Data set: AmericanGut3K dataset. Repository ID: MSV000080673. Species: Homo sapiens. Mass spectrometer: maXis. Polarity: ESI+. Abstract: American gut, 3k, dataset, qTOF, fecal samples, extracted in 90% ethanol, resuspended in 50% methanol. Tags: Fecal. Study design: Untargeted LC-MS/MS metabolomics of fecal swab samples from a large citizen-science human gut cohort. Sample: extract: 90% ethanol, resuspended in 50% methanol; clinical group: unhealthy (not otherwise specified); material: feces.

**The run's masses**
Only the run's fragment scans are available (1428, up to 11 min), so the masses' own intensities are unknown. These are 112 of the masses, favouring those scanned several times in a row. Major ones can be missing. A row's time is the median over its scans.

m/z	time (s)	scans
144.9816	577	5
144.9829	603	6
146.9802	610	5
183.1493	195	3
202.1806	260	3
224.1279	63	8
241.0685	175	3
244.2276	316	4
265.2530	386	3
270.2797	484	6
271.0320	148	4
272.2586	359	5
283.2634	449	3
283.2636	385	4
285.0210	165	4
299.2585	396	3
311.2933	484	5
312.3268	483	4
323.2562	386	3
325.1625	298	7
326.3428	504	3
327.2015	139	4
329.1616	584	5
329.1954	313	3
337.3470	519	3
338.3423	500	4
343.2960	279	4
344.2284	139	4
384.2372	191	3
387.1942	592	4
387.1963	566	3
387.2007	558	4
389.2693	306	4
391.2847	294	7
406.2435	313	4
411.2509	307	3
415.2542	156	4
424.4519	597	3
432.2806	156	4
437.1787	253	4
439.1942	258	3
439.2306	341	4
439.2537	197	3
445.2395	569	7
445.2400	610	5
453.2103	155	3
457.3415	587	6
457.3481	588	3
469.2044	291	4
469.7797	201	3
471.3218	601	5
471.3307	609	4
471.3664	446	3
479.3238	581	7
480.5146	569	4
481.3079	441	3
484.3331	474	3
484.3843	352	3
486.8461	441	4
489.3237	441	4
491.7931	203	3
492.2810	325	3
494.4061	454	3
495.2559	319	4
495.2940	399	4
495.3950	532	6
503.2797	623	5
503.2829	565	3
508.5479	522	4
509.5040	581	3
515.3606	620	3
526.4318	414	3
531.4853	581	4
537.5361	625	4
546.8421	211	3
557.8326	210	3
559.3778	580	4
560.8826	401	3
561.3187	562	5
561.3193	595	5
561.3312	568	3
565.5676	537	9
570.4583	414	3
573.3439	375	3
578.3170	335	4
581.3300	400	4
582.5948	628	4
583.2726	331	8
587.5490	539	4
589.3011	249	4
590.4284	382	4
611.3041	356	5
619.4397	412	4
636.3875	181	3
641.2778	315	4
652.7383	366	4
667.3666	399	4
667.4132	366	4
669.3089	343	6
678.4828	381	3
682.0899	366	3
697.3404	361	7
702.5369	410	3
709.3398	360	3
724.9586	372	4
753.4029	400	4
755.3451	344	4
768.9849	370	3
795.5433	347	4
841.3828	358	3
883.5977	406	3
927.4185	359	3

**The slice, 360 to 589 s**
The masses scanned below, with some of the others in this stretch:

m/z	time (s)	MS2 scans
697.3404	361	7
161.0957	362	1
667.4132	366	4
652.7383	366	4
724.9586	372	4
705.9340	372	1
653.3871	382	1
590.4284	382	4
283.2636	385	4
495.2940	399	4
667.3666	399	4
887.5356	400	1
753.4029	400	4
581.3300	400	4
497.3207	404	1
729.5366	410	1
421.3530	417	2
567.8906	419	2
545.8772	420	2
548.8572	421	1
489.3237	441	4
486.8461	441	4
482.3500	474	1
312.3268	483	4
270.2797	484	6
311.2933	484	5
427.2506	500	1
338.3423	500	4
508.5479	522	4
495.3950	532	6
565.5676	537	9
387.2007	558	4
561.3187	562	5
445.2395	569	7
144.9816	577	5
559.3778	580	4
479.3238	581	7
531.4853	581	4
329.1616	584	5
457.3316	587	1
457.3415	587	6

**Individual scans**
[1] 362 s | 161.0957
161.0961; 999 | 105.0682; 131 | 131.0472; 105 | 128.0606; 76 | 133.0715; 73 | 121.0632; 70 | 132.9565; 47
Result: Ion formula C11H13O+; adduct and structure open. This scan alone may not settle the call.

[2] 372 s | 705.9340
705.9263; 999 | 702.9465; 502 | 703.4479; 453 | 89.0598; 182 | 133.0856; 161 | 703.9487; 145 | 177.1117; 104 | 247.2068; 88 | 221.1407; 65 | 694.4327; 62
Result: By mass alone: 89.0598 C4H9O2+. Commonly read as 89.0598 (polyethylene glycol unit), though other structures fit.

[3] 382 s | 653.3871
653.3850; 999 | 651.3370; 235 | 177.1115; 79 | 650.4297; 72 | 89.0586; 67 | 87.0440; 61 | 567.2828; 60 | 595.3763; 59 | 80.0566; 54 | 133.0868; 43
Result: Ion formula probably C33H58NaO11+. This ion alone may not settle the call.

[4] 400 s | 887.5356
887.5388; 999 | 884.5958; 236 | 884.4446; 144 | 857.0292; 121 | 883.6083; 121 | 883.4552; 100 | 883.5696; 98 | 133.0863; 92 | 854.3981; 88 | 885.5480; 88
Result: Not annotated.

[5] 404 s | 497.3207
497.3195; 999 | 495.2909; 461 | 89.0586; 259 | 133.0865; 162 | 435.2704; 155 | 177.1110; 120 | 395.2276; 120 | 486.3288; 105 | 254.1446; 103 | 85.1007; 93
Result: By mass alone: 89.0586 C4H9O2+, 85.1007 C6H13+. Commonly read as 89.0586 (polyethylene glycol unit), though other structures fit.

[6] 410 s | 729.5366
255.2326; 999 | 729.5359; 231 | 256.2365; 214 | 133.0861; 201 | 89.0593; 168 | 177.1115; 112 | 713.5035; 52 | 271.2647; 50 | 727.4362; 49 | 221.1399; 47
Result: Ion C37H77O13+, likely [M+H]+ of C37H76O13; structure open. Confidence 0.72. Class: Organooxygen compounds.
Annotated peaks: 89.0593 = C4H9O2+; 255.2326 = C16H31O2+; 713.5035 = C36H73O13+ (CH4 lost); 729.5359 = C37H77O13+ (precursor)

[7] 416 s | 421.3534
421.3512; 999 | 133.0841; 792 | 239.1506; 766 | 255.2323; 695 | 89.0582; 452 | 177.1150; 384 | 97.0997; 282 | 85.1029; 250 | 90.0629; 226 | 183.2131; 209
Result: Ion formula C23H49O6+; adduct and structure open. This scan alone may not settle the call. Some main peaks are unassigned, so the spectrum may be mixed.

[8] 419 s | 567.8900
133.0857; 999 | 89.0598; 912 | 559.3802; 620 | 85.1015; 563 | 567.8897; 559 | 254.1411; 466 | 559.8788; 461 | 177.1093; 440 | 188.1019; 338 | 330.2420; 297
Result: By mass alone: 89.0598 C4H9O2+, 85.1015 C6H13+. Commonly read as 89.0598 (polyethylene glycol unit), though other structures fit.

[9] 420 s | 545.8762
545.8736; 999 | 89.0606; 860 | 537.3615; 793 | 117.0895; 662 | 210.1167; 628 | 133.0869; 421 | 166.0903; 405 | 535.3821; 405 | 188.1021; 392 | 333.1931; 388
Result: Unknown.

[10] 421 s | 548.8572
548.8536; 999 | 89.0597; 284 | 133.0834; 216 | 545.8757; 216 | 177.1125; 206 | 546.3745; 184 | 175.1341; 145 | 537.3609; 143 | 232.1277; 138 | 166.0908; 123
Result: By mass alone: 89.0597 C4H9O2+. Commonly read as 89.0597 (polyethylene glycol unit), though other structures fit.

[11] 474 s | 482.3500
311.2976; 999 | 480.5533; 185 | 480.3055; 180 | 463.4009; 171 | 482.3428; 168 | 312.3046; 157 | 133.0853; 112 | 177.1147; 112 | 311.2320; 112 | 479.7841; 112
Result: Unknown.

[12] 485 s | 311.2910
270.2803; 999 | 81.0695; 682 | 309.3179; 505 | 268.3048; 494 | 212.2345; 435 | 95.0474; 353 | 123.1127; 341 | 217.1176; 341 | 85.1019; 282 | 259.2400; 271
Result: By mass alone: 85.1019 C6H13+, 81.0695 C6H9+.

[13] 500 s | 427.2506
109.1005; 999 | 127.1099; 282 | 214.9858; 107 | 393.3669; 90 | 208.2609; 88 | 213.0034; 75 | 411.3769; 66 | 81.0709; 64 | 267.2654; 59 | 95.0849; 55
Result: By mass alone: 109.1005 C8H13+, 95.0849 C7H11+.

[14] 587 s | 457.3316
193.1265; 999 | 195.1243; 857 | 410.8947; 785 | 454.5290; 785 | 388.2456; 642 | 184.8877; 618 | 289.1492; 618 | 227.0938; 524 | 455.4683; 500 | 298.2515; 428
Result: Ion formula probably C29H45O4+. This scan alone may not settle the call.

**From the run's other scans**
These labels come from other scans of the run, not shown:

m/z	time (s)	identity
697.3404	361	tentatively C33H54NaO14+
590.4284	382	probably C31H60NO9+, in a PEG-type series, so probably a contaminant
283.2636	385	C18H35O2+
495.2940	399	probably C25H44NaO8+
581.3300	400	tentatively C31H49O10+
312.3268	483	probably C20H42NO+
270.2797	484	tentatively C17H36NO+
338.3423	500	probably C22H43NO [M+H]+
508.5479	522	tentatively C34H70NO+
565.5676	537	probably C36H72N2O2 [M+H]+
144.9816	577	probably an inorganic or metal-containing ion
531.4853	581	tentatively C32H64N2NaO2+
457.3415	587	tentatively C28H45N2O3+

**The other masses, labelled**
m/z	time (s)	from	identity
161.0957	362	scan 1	probably C11H13O+
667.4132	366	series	likely an ethoxylated polymer, one of a series with steps of C2H4O
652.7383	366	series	likely an ethoxylated polymer, one of a series with steps of C2H4O
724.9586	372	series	likely an ethoxylated polymer, one of a series with steps of C2H4O
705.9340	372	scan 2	unlabelled
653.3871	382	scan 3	tentatively C33H58NaO11+
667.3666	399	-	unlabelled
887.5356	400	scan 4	unlabelled
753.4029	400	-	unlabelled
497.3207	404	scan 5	unlabelled
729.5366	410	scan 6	probably C37H76O13 [M+H]+
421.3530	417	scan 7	probably C23H49O6+ (the spectrum may be mixed)
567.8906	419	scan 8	unlabelled
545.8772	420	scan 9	unlabelled
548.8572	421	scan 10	unlabelled
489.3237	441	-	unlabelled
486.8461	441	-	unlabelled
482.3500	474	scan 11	unlabelled
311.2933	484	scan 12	unlabelled
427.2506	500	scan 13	unlabelled
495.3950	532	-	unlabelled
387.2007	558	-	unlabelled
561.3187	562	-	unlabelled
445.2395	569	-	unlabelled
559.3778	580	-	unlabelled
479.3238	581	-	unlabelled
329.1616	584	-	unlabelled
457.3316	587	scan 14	tentatively C29H45O4+